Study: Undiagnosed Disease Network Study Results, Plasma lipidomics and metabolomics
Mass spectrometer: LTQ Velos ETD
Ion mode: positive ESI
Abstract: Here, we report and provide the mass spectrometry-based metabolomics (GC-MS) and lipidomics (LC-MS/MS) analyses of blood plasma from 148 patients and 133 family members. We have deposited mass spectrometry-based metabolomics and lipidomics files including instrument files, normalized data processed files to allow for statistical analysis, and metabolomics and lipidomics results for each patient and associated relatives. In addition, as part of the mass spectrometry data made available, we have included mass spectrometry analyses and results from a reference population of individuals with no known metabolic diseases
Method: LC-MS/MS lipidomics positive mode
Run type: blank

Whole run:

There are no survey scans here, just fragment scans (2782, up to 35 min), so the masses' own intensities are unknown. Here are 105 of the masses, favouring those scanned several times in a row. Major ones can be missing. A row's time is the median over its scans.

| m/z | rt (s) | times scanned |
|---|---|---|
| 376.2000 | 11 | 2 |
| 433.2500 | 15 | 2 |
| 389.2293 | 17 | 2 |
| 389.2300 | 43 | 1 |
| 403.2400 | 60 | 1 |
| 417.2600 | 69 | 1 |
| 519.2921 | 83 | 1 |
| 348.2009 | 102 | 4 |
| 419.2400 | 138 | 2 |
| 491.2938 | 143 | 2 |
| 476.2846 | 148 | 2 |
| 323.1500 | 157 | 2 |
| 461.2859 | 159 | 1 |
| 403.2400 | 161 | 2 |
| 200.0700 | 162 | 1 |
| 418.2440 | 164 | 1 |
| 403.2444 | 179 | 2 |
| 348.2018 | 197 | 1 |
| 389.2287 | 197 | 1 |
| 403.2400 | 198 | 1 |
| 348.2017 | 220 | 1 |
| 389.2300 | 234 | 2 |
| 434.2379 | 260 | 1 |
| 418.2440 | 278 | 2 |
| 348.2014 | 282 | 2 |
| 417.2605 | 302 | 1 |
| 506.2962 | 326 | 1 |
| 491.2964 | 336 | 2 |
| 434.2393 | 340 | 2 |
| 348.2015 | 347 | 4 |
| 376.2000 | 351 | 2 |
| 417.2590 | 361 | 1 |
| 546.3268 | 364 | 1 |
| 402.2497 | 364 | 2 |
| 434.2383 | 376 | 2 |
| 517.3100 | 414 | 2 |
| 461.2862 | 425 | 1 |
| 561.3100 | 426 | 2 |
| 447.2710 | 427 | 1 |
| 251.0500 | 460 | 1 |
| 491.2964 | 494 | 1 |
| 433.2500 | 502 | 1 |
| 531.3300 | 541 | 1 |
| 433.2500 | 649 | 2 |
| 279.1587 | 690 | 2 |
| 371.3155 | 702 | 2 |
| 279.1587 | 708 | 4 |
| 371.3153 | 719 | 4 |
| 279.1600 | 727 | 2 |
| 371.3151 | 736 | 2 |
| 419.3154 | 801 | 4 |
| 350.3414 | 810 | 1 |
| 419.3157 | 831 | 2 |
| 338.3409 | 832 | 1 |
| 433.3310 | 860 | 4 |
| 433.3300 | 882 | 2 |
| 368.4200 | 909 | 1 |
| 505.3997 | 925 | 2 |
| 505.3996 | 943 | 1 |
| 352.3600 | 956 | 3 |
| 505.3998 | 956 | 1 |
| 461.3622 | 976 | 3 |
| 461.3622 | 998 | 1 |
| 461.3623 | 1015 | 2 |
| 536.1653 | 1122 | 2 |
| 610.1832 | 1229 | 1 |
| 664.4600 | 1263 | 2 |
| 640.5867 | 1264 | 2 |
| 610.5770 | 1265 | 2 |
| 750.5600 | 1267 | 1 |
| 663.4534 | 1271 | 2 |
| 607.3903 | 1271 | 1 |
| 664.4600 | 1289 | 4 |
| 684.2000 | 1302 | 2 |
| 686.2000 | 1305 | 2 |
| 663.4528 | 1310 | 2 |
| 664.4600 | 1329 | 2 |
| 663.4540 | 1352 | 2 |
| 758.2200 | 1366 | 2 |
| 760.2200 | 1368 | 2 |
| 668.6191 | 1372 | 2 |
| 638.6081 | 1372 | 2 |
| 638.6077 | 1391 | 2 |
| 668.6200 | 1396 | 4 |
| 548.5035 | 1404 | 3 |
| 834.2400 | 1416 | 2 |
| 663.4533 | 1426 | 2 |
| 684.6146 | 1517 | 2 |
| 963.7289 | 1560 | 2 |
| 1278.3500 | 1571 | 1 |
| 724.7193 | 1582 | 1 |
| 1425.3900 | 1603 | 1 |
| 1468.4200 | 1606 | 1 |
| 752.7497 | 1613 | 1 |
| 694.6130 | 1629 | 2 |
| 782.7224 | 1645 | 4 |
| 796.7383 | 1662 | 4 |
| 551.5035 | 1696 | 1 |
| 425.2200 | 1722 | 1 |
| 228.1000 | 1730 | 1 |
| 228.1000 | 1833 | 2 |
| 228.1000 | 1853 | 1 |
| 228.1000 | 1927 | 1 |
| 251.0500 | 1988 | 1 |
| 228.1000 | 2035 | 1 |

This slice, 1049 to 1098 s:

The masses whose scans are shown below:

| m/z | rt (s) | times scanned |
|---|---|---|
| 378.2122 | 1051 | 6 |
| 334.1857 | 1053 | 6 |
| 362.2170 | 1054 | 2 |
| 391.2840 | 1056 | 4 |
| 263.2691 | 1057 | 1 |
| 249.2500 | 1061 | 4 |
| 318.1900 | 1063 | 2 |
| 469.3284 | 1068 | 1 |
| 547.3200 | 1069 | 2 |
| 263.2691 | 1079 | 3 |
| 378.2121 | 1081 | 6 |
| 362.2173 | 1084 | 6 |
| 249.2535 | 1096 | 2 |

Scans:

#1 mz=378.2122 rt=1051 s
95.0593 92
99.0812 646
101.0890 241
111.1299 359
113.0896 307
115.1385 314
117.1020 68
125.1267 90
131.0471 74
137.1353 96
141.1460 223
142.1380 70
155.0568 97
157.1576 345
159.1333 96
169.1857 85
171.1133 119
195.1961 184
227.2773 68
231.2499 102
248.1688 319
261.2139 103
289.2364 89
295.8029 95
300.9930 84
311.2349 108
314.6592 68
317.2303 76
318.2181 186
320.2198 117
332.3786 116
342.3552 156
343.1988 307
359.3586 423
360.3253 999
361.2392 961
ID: Ion formula probably C17H32NO8+. A better scan would help confirm this. Much of the strong signal is not assigned to this ion.

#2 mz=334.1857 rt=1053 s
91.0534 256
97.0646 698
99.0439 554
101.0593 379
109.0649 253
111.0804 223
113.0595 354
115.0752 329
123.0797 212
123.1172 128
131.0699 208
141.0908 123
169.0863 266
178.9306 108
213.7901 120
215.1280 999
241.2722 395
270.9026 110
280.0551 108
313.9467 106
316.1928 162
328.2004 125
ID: Ion formula probably C15H28NO7+. This spectrum alone may not be enough to confirm it.
Annotated peaks: 91.0534: C7H7+ | 97.0646: C6H9O+ | 99.0439: C5H7O2+ | 101.0593: C5H9O2+ | 109.0649: C7H9O+ | 111.0804: C7H11O+ | 113.0595: C6H9O2+ | 115.0752: C6H11O2+ | 123.0797: C8H11O+ | 123.1172: C9H15+ | 131.0699: C6H11O3+ | 141.0908: C8H13O2+ | 169.0863: C9H13O3+ | 215.1280: C11H19O4+

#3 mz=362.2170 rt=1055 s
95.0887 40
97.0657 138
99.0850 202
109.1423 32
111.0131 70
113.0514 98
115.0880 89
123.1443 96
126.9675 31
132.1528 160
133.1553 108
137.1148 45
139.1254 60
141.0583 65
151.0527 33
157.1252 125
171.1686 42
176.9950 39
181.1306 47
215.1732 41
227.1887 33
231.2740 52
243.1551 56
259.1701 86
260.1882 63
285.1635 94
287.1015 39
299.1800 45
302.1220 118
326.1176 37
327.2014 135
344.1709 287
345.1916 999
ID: C17H32NO7+; most likely C17H28O7 as [M+NH4]+. No structure assigned. A better scan would help confirm this.
Annotated peaks: 97.0657: C6H9O+ | 345.1916: C17H29O7+ (loss of NH3)

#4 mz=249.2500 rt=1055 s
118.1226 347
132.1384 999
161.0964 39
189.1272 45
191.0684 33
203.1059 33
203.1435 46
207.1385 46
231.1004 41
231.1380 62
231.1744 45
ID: No confident match or formula.

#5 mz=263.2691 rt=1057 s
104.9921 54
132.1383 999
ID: Ion formula probably C14H35N2O2+.
Annotated peaks: 132.1383: C7H18NO+

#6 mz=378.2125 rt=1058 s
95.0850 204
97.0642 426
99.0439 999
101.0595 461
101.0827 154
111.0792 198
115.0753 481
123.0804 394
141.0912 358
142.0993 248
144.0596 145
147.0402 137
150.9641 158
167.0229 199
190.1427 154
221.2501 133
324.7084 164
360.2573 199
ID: Ion formula probably C17H32NO8+. A better scan would help confirm this.
Annotated peaks: 95.0850: C7H11+ | 97.0642: C6H9O+ | 99.0439: C5H7O2+ | 101.0595: C5H9O2+ | 115.0753: C6H11O2+ | 123.0804: C8H11O+ | 141.0912: C8H13O2+

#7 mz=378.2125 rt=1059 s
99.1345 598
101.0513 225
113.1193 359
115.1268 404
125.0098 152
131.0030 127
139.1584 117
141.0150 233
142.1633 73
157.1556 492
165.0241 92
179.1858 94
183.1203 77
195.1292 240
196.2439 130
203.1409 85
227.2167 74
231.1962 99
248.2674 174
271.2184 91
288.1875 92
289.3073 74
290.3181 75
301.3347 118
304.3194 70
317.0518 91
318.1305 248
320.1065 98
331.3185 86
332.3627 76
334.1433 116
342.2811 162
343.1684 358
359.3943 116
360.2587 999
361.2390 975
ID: Ion formula probably C17H32NO8+. A better scan would help confirm this. Much of the strong signal is not assigned to this ion.

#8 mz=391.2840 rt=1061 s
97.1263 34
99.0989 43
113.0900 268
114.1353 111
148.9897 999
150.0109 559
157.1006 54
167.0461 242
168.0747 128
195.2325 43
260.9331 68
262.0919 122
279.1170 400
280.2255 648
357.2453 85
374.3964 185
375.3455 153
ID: Ion formula C24H39O4+; adduct and structure open. A better scan would help confirm this. Much of the strong signal is not assigned to this ion.

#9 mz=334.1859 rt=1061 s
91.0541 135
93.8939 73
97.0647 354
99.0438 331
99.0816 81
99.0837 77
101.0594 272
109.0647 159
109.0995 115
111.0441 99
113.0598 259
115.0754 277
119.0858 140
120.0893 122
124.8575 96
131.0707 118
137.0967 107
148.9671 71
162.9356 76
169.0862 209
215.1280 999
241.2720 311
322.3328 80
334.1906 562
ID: Ion formula probably C15H28NO7+. This spectrum alone may not be enough to confirm it.
Annotated peaks: 91.0541: C7H7+ | 97.0647: C6H9O+ | 99.0438: C5H7O2+ | 101.0594: C5H9O2+ | 109.0647: C7H9O+ | 111.0441: C6H7O2+ | 113.0598: C6H9O2+ | 115.0754: C6H11O2+ | 119.0858: C9H11+ | 131.0707: C6H11O3+ | 137.0967: C9H13O+ | 169.0862: C9H13O3+ | 215.1280: C11H19O4+

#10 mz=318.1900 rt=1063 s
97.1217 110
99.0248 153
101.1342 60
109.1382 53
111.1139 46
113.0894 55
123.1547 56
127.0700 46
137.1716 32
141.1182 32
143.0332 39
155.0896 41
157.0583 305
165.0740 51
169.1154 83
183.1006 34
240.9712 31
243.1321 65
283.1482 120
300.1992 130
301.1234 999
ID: Ion formula C15H28NO6+; adduct and structure open. A better scan would help confirm this. Much of the strong signal is not assigned to this ion.

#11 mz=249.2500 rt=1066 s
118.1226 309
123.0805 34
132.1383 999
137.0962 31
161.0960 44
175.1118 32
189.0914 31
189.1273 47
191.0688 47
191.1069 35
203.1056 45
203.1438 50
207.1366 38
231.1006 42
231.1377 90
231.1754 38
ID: Unassigned.

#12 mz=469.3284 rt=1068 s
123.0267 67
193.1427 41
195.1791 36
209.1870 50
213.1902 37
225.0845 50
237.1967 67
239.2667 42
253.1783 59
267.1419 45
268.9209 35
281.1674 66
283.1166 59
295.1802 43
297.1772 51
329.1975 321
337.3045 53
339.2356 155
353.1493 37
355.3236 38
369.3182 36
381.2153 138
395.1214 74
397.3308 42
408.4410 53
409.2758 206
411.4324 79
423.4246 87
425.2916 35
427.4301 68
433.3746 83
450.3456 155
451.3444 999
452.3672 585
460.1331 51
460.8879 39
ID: Ion formula probably C28H46NaO4+. Another ion of the same compound would help confirm this. Much of the strong signal is not assigned to this ion.

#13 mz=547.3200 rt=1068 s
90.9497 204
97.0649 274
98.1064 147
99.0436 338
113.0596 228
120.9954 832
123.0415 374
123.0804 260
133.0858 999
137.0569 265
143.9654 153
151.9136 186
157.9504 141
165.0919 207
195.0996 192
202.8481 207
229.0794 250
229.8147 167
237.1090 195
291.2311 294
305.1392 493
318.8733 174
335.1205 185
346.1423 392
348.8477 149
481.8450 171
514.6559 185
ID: Small ions: 133.0858 C6H13O3+, 123.0804 C8H11O+, 113.0596 C6H9O2+, 99.0436 C5H7O2+, 97.0649 C6H9O+. Possible markers: 133.0858 (polyethylene glycol unit).

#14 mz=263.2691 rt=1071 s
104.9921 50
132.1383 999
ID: Ion formula probably C14H35N2O2+.
Annotated peaks: 132.1383: C7H18NO+

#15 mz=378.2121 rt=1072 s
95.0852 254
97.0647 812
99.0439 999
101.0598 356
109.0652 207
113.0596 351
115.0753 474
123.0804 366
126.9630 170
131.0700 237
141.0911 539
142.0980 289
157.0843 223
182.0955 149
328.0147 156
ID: Ion formula probably C17H32NO8+. A better scan would help confirm this.
Annotated peaks: 95.0852: C7H11+ | 97.0647: C6H9O+ | 99.0439: C5H7O2+ | 101.0598: C5H9O2+ | 109.0652: C7H9O+ | 113.0596: C6H9O2+ | 115.0753: C6H11O2+ | 123.0804: C8H11O+ | 131.0700: C6H11O3+ | 141.0911: C8H13O2+ | 182.0955: C13H12N+

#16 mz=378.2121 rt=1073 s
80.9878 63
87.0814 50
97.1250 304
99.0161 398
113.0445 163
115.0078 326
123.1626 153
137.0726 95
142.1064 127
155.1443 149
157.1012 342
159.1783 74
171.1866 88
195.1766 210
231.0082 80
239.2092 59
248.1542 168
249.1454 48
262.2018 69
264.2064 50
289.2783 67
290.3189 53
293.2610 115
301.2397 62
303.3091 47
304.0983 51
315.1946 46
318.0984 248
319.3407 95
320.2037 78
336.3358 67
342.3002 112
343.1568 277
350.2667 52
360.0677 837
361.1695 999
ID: Ion formula probably C17H32NO8+. A better scan would help confirm this. Much of the strong signal is not assigned to this ion.

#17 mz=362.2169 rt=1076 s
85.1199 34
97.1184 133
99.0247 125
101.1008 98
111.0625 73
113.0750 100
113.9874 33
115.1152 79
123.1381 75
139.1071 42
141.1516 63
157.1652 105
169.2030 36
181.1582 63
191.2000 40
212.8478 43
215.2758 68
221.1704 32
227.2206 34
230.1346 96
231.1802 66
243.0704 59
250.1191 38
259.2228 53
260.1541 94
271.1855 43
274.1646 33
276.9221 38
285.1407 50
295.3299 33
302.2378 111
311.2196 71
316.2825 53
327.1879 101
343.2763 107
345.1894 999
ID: Ion formula C17H32NO7+; adduct and structure open. A better scan would help confirm this.

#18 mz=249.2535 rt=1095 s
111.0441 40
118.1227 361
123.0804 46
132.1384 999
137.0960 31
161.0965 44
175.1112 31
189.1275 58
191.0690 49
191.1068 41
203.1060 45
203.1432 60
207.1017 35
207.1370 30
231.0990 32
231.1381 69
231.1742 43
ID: Small ions: 132.1384 C7H18NO+, 118.1227 C6H16NO+.

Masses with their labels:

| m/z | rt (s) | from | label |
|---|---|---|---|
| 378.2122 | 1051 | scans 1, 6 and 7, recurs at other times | tentatively C17H32NO8+ (the spectrum may be mixed) (perhaps background, or a peak's tail) |
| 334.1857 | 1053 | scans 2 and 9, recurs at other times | tentatively C15H28NO7+ (perhaps background, or a peak's tail) |
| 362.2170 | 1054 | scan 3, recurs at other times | probably C17H28O7 [M+NH4]+ (perhaps background, or a peak's tail) |
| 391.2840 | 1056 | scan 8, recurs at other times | probably C24H39O4+ (the spectrum may be mixed) (perhaps background, or a peak's tail) |
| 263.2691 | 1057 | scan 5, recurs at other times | tentatively C14H35N2O2+ (perhaps background, or a peak's tail) |
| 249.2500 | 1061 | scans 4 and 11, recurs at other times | unknown (perhaps background, or a peak's tail) |
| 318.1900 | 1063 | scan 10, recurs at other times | probably C15H28NO6+ (the spectrum may be mixed) (perhaps background, or a peak's tail) |
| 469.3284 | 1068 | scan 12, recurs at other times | tentatively C28H46NaO4+ (the spectrum may be mixed) (perhaps background, or a peak's tail) |
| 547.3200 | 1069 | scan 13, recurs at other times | unknown (perhaps background, or a peak's tail) |
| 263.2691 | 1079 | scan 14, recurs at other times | tentatively C14H35N2O2+ (perhaps background, or a peak's tail) |
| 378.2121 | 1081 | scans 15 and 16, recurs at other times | tentatively C17H32NO8+ (perhaps background, or a peak's tail) |
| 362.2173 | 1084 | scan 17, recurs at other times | probably C17H32NO7+ (perhaps background, or a peak's tail) |
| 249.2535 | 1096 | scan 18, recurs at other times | unknown (perhaps background, or a peak's tail) |